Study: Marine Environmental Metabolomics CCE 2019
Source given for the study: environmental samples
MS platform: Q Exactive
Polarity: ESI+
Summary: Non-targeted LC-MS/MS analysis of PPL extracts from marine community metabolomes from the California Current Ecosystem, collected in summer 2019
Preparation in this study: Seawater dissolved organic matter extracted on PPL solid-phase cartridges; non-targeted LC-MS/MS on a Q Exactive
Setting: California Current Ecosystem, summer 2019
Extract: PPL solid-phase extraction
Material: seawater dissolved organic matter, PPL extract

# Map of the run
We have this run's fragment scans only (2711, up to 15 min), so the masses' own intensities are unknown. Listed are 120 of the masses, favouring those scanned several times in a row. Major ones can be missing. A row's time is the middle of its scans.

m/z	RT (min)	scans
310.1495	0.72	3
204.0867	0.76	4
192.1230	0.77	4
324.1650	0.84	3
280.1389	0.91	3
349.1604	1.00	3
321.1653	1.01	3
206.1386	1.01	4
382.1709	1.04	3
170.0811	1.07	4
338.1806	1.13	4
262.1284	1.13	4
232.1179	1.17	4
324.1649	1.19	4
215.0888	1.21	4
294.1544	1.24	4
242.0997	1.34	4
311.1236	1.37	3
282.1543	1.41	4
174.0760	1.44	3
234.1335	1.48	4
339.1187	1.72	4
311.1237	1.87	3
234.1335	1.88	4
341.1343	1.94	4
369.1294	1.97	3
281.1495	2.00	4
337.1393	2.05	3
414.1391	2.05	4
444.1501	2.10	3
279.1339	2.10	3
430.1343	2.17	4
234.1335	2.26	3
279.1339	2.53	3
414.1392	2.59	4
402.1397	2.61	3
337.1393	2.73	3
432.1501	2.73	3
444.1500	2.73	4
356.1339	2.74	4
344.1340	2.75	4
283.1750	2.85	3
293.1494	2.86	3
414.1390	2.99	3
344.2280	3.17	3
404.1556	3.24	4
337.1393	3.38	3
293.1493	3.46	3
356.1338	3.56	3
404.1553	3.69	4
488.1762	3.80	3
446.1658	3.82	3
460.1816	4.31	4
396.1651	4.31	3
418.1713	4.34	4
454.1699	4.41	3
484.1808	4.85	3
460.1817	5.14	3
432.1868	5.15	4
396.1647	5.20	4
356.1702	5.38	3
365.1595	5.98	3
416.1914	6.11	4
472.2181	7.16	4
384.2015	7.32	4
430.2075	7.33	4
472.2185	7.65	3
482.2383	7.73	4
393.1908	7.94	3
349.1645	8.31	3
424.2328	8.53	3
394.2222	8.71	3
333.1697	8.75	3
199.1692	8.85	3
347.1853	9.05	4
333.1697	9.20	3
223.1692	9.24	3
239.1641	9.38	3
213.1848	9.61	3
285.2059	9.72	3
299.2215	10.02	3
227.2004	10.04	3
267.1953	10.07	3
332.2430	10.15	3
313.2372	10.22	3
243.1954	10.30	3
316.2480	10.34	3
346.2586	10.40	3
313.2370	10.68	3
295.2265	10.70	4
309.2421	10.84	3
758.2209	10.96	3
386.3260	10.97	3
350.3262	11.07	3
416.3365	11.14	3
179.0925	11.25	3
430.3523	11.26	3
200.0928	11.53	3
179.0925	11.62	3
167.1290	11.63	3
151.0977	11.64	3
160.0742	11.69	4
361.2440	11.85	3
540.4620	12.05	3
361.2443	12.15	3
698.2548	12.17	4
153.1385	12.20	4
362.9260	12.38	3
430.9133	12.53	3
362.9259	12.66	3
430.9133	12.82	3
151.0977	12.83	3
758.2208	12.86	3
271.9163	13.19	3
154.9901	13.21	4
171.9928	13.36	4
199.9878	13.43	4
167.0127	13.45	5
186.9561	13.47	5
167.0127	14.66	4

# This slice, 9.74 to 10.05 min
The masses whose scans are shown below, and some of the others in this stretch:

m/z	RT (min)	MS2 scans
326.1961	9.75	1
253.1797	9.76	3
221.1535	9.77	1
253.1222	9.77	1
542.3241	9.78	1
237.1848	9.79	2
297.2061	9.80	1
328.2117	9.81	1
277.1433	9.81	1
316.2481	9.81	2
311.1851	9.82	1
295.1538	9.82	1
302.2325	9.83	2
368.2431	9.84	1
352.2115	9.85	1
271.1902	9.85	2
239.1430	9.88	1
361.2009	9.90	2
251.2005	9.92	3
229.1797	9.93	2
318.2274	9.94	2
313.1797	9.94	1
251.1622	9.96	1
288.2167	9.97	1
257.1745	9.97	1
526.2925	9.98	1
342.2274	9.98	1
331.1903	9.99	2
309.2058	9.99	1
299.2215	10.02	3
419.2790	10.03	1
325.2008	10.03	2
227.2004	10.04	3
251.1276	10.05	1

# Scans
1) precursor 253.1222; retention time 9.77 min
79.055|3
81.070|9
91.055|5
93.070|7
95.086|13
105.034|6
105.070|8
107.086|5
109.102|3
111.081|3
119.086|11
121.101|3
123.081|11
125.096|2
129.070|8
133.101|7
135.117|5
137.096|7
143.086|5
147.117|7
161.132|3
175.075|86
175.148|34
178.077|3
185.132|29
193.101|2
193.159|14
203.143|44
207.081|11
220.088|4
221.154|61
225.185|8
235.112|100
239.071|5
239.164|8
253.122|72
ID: Composition C17H17O2+; not identified further. A better scan would help confirm this. (p = 0.98).
Fragment ions: 81.070: C6H9+; 91.055: C7H7+; 93.070: C7H9+; 95.086: C7H11+; 105.034: C7H5O+; 105.070: C8H9+; 107.086: C8H11+; 119.086: C9H11+; 123.081: C8H11O+; 129.070: C10H9+; 133.101: C10H13+; 137.096: C9H13O+; 143.086: C11H11+; 175.075: C11H11O2+ (C6H6 lost); 207.081: C15H11O+ (C2H6O lost); 235.112: C17H15O+ (H2O lost); 253.122: precursor

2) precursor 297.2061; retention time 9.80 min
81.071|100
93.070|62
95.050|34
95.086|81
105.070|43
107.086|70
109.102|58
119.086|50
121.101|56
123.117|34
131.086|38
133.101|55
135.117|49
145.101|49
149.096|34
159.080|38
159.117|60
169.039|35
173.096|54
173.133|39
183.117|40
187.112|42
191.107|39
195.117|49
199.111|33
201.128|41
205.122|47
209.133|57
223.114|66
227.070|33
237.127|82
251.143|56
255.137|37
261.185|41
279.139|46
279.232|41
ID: Ion formula probably C17H29O4+. (p = 0.79).
Fragment ions: 81.071: C6H9+; 93.070: C7H9+; 95.050: C6H7O+; 95.086: C7H11+; 105.070: C8H9+; 107.086: C8H11+; 109.102: C8H13+; 119.086: C9H11+; 121.101: C9H13+; 123.117: C9H15+; 131.086: C10H11+; 133.101: C10H13+; 135.117: C10H15+; 145.101: C11H13+; 149.096: C10H13O+; 159.080: C11H11O+; 159.117: C12H15+; 183.117: C14H15+; 195.117: C15H15+; 199.111: C14H15O+; 201.128: C14H17O+; 209.133: C16H17+; 261.185: C17H25O2+ (2 H2O lost)

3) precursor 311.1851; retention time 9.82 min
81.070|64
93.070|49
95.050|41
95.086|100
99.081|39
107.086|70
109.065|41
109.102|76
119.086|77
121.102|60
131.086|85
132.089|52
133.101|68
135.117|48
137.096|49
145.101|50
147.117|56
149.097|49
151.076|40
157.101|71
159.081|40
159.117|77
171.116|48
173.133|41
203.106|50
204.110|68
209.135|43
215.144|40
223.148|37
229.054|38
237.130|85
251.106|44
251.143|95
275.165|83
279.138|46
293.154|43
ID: C17H27O5+; most likely C17H26O5 as [M+H]+. No structure assigned. (p = 0.77).
Fragment ions: 81.070: C6H9+; 93.070: C7H9+; 95.050: C6H7O+; 95.086: C7H11+; 99.081: C6H11O+; 107.086: C8H11+; 109.065: C7H9O+; 109.102: C8H13+; 119.086: C9H11+; 121.102: C9H13+; 131.086: C10H11+; 133.101: C10H13+; 135.117: C10H15+; 137.096: C9H13O+; 145.101: C11H13+; 147.117: C11H15+; 149.097: C10H13O+; 151.076: C9H11O2+; 157.101: C12H13+; 159.081: C11H11O+; 159.117: C12H15+; 171.116: C13H15+; 173.133: C13H17+; 215.144: C15H19O+; 275.165: C17H23O3+ (2 H2O lost)

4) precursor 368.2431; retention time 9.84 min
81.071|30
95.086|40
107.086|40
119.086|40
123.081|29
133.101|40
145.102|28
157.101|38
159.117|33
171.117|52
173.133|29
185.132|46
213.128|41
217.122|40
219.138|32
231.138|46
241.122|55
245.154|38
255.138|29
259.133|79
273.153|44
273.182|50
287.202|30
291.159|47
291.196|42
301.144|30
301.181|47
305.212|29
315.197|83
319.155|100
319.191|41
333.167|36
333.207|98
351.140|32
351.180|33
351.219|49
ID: C20H34NO5+; most likely C20H30O5 as [M+NH4]+. No structure assigned. (p = 0.98).
Fragment ions: 81.071: C6H9+; 95.086: C7H11+; 107.086: C8H11+; 119.086: C9H11+; 123.081: C8H11O+; 133.101: C10H13+; 145.102: C11H13+; 157.101: C12H13+; 159.117: C12H15+; 171.117: C13H15+; 173.133: C13H17+; 185.132: C14H17+; 219.138: C14H19O2+; 255.138: C17H19O2+; 287.202: C19H27O2+; 291.159: C17H23O4+; 291.196: C18H27O3+ (C2H7NO2 lost); 301.181: C19H25O3+; 305.212: C19H29O3+ (CH5NO2 lost); 315.197: C20H27O3+ (2 H2O + NH3 lost); 319.191: C19H27O4+; 333.207: C20H29O4+ (H2O + NH3 lost); 351.219: C20H31O5+ (NH3 lost)

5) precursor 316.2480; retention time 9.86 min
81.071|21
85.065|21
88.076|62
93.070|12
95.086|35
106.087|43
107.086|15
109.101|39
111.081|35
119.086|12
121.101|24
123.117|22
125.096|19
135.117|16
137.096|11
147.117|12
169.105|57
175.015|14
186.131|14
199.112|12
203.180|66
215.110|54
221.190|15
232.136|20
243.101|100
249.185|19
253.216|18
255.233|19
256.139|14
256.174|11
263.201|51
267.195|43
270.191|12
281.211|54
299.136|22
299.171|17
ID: Composition C17H34NO4+; not identified further. (p = 1.00).
Fragment ions: 81.071: C6H9+; 85.065: C5H9O+; 93.070: C7H9+; 95.086: C7H11+; 107.086: C8H11+; 109.101: C8H13+; 111.081: C7H11O+; 119.086: C9H11+; 121.101: C9H13+; 123.117: C9H15+; 125.096: C8H13O+; 135.117: C10H15+; 137.096: C9H13O+; 147.117: C11H15+; 203.180: C15H23+; 221.190: C15H25O+; 249.185: C16H25O2+; 255.233: C16H31O2+ (CH3NO2 lost); 263.201: C17H27O2+ (2 H2O + NH3 lost); 281.211: C17H29O3+ (H2O + NH3 lost)

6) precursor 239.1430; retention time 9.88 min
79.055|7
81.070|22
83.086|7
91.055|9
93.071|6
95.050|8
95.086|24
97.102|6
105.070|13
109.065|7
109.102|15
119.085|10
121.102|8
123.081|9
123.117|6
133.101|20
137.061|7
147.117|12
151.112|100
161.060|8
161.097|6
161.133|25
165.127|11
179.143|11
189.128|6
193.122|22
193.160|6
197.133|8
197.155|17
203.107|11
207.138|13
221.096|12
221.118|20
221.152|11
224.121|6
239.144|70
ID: Ion formula probably C17H19O+. (p = 0.89).
Fragment ions: 79.055: C6H7+; 81.070: C6H9+; 83.086: C6H11+; 91.055: C7H7+; 93.071: C7H9+; 95.050: C6H7O+; 95.086: C7H11+; 97.102: C7H13+; 105.070: C8H9+; 109.065: C7H9O+; 109.102: C8H13+; 119.085: C9H11+; 121.102: C9H13+; 123.081: C8H11O+; 123.117: C9H15+; 133.101: C10H13+; 147.117: C11H15+ (C6H4O lost); 151.112: C10H15O+ (C7H4 lost); 161.097: C11H13O+ (C6H6 lost); 189.128: C13H17O+ (C4H2 lost); 197.133: C15H17+ (C2H2O lost); 239.144: precursor

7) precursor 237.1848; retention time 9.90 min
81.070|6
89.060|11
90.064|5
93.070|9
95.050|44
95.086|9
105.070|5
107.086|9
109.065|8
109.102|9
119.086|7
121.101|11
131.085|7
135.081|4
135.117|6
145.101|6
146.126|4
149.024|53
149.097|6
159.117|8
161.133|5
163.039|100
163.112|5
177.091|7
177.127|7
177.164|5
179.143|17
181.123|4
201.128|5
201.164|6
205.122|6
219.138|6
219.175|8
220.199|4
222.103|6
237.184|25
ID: C15H25O2+; most likely C15H24O2 as [M+H]+. No structure assigned. Some main peaks are unassigned, so the spectrum may be mixed.

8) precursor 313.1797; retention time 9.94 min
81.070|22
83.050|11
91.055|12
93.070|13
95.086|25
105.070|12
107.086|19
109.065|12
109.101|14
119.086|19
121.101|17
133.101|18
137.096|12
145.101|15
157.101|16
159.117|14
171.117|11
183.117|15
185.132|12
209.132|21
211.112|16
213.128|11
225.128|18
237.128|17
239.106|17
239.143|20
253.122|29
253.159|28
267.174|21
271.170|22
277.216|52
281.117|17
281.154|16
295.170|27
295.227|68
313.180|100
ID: Composition C20H25O3+; not identified further. (p = 1.00).
Fragment ions: 81.070: C6H9+; 83.050: C5H7O+; 91.055: C7H7+; 93.070: C7H9+; 95.086: C7H11+; 105.070: C8H9+; 107.086: C8H11+; 109.065: C7H9O+; 109.101: C8H13+; 119.086: C9H11+; 121.101: C9H13+; 133.101: C10H13+; 137.096: C9H13O+; 145.101: C11H13+; 157.101: C12H13+; 159.117: C12H15+; 171.117: C13H15+; 183.117: C14H15+; 185.132: C14H17+; 211.112: C15H15O+; 213.128: C15H17O+; 225.128: C16H17O+ (C4H8O2 lost); 237.128: C17H17O+ (C3H8O2 lost); 239.143: C17H19O+ (C3H6O2 lost); 253.122: C17H17O2+ (C3H8O lost); 253.159: C18H21O+ (C2H4O2 lost); 267.174: C19H23O+ (CH2O2 lost); 271.170: C18H23O2+ (C2H2O lost); 281.154: C19H21O2+ (CH4O lost); 295.170: C20H23O2+ (H2O lost); 313.180: precursor

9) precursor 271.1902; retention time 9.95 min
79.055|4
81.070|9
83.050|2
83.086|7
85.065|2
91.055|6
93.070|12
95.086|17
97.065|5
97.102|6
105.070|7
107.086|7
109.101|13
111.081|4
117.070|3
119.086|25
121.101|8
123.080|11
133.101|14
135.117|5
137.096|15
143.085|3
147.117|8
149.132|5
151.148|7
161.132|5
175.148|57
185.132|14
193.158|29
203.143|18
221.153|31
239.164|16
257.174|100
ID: Composition C15H27O4+; not identified further. (p = 1.00).
Fragment ions: 79.055: C6H7+; 81.070: C6H9+; 83.086: C6H11+; 91.055: C7H7+; 93.070: C7H9+; 95.086: C7H11+; 97.065: C6H9O+; 97.102: C7H13+; 105.070: C8H9+; 107.086: C8H11+; 109.101: C8H13+; 111.081: C7H11O+; 119.086: C9H11+; 121.101: C9H13+; 123.080: C8H11O+; 133.101: C10H13+; 135.117: C10H15+; 137.096: C9H13O+; 147.117: C11H15+; 149.132: C11H17+; 151.148: C11H19+; 161.132: C12H17+; 175.148: C13H19+; 185.132: C14H17+; 193.158: C13H21O+ (C2H6O3 lost); 203.143: C14H19O+; 221.153: C14H21O2+

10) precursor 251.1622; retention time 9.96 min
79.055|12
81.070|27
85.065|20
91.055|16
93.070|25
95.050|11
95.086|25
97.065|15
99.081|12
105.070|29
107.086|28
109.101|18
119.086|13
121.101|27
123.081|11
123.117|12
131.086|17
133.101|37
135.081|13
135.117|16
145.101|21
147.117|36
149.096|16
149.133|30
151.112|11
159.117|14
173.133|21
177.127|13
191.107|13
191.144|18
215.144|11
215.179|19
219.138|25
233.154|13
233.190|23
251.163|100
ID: C13H24NaO3+; most likely C13H24O3 as [M+Na]+. No structure assigned. This ion alone may not settle the call. (p = 0.82).
Fragment ions: 79.055: C6H7+; 81.070: C6H9+; 85.065: C5H9O+; 91.055: C7H7+; 93.070: C7H9+; 95.050: C6H7O+; 95.086: C7H11+; 97.065: C6H9O+; 99.081: C6H11O+; 105.070: C8H9+; 107.086: C8H11+; 109.101: C8H13+; 119.086: C9H11+; 121.101: C9H13+; 123.081: C8H11O+; 123.117: C9H15+; 131.086: C10H11+; 133.101: C10H13+; 135.081: C9H11O+; 135.117: C10H15+; 145.101: C11H13+; 147.117: C11H15+; 149.096: C10H13O+; 149.133: C11H17+; 151.112: C10H15O+; 159.117: C12H15+; 173.133: C13H17+; 177.127: C12H17O+; 191.144: C13H19O+; 251.163: precursor

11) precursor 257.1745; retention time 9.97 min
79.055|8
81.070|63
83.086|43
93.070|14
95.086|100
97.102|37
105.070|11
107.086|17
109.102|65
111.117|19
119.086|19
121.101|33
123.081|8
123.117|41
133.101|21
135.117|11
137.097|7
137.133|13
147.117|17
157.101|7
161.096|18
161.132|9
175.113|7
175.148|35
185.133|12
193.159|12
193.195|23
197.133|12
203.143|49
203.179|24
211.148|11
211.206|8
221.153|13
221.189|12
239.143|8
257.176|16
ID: C14H25O4+; most likely C14H24O4 as [M+H]+. No structure assigned. (p = 0.82).
Fragment ions: 79.055: C6H7+; 81.070: C6H9+; 83.086: C6H11+; 93.070: C7H9+; 95.086: C7H11+; 97.102: C7H13+; 105.070: C8H9+; 107.086: C8H11+; 109.102: C8H13+; 111.117: C8H15+; 119.086: C9H11+; 121.101: C9H13+; 123.081: C8H11O+; 123.117: C9H15+; 133.101: C10H13+; 135.117: C10H15+; 137.097: C9H13O+; 137.133: C10H17+; 147.117: C11H15+; 157.101: C12H13+; 161.096: C11H13O+; 161.132: C12H17+; 175.113: C12H15O+; 175.148: C13H19+; 185.133: C14H17+; 193.159: C13H21O+ (CH2O2 + H2O lost); 203.143: C14H19O+ (3 H2O lost); 221.153: C14H21O2+ (2 H2O lost); 257.176: precursor

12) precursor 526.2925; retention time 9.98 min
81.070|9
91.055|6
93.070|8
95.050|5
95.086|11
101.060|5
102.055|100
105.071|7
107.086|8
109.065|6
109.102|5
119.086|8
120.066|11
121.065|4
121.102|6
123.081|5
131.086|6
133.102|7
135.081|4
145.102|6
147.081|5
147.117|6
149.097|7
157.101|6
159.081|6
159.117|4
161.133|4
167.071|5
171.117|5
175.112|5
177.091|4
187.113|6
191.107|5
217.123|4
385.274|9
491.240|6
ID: Tentatively the lipid LPE 22:6 (C27H44NO7P, [M+H]+). (p = 0.53).
Fragment ions: 81.070: C6H9+; 91.055: C7H7+; 93.070: C7H9+; 95.050: C6H7O+; 95.086: C7H11+; 101.060: C5H9O2+; 102.055: C4H8NO2+; 105.071: C8H9+; 107.086: C8H11+; 109.065: C7H9O+; 109.102: C8H13+; 119.086: C9H11+; 120.066: C4H10NO3+; 121.065: C8H9O+; 121.102: C9H13+; 123.081: C8H11O+; 131.086: C10H11+; 133.102: C10H13+; 135.081: C9H11O+; 145.102: C11H13+; 147.081: C10H11O+; 147.117: C11H15+; 149.097: C10H13O+; 157.101: C12H13+; 159.081: C11H11O+; 159.117: C12H15+; 167.071: C9H11O3+; 171.117: C13H15+; 175.112: C12H15O+; 187.113: C13H15O+; 191.107: C12H15O2+; 217.123: C14H17O2+; 385.274: C25H37O3+

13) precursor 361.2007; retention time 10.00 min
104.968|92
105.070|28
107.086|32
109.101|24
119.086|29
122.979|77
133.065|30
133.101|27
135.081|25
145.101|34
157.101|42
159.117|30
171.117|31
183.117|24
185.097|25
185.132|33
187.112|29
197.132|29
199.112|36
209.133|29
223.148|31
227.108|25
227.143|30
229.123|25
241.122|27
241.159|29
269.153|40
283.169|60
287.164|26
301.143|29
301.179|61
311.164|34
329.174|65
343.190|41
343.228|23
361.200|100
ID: Composition C21H29O5+; not identified further. (p = 0.99).
Fragment ions: 105.070: C8H9+; 107.086: C8H11+; 109.101: C8H13+; 119.086: C9H11+; 133.065: C9H9O+; 133.101: C10H13+; 135.081: C9H11O+; 145.101: C11H13+; 157.101: C12H13+; 159.117: C12H15+; 171.117: C13H15+; 183.117: C14H15+; 185.097: C13H13O+; 187.112: C13H15O+; 197.132: C15H17+; 199.112: C14H15O+; 209.133: C16H17+; 223.148: C17H19+; 227.108: C15H15O2+; 227.143: C16H19O+; 229.123: C15H17O2+; 241.122: C16H17O2+; 241.159: C17H21O+; 301.143: C18H21O4+ (C3H8O lost); 361.200: precursor

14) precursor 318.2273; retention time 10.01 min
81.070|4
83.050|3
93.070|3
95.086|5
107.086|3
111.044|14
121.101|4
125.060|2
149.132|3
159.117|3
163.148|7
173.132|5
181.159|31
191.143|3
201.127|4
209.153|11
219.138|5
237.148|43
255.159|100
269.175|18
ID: C16H32NO5+; most likely C16H28O5 as [M+NH4]+. No structure assigned. (p = 0.98).
Fragment ions: 95.086: C7H11+; 111.044: C6H7O2+; 121.101: C9H13+; 163.148: C12H19+; 173.132: C13H17+; 181.159: C12H21O+; 201.127: C14H17O+; 209.153: C13H21O2+; 219.138: C14H19O2+; 237.148: C14H21O3+; 269.175: C15H25O4+

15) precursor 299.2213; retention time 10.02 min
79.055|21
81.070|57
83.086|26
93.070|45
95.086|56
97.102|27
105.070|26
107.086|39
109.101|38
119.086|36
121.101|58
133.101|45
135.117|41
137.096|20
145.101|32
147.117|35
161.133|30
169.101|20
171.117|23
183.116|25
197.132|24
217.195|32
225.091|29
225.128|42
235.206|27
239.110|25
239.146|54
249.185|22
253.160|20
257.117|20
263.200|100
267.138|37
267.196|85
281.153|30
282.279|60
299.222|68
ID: Composition C17H31O4+; not identified further. A better scan would help confirm this. (p = 0.96).
Fragment ions: 79.055: C6H7+; 81.070: C6H9+; 83.086: C6H11+; 93.070: C7H9+; 95.086: C7H11+; 97.102: C7H13+; 105.070: C8H9+; 107.086: C8H11+; 109.101: C8H13+; 119.086: C9H11+; 121.101: C9H13+; 133.101: C10H13+; 135.117: C10H15+; 137.096: C9H13O+; 145.101: C11H13+; 147.117: C11H15+; 161.133: C12H17+; 197.132: C15H17+; 217.195: C16H25+; 235.206: C16H27O+ (CH2O2 + H2O lost); 263.200: C17H27O2+ (2 H2O lost); 267.196: C16H27O3+ (CH4O lost); 299.222: precursor

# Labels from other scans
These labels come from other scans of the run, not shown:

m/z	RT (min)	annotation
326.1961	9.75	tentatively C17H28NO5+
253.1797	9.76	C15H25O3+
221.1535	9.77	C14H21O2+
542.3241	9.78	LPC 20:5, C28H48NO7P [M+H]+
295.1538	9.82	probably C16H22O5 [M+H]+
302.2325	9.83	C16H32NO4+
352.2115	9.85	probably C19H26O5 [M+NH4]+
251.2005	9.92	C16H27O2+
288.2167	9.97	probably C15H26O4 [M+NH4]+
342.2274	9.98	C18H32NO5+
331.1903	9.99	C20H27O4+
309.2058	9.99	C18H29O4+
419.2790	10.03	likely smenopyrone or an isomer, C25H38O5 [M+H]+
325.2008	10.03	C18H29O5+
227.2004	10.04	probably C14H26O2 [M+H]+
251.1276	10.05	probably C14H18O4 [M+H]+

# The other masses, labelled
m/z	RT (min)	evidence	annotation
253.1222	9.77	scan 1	probably C17H17O2+
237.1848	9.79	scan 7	probably C15H24O2 [M+H]+ (the spectrum may be mixed)
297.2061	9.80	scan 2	tentatively C17H29O4+
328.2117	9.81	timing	probably [M+NH4]+ of the molecule that gives 311.1851 (C17H26O5)
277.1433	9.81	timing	probably [M+H-H2O]+ of the molecule that gives 295.1538 (C16H22O5)
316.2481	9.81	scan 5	C17H34NO4+
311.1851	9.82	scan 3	probably C17H26O5 [M+H]+
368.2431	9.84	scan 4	probably C20H30O5 [M+NH4]+
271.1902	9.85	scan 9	C15H27O4+
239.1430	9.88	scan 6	tentatively C17H19O+
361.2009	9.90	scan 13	C21H29O5+
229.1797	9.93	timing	probably [M+H]+ of the molecule that gives 251.1622 (C13H24O3)
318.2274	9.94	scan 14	probably C16H28O5 [M+NH4]+
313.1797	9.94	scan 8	C20H25O3+
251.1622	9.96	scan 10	probably C13H24O3 [M+Na]+
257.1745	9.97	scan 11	probably C14H24O4 [M+H]+
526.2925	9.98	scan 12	tentatively LPE 22:6, C27H44NO7P [M+H]+
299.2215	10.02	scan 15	probably C17H31O4+

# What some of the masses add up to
- At 9.82 min, 2 masses probably come from one molecule, C17H26O5: 311.1851 [M+H]+ and 328.2117 [M+NH4]+.
- At 9.82 min, 2 masses probably come from one molecule, C16H22O5: 295.1538 [M+H]+ and 277.1433 [M+H-H2O]+.
- At 9.96 min, 2 masses probably come from one molecule, C13H24O3: 251.1622 [M+Na]+ and 229.1797 [M+H]+.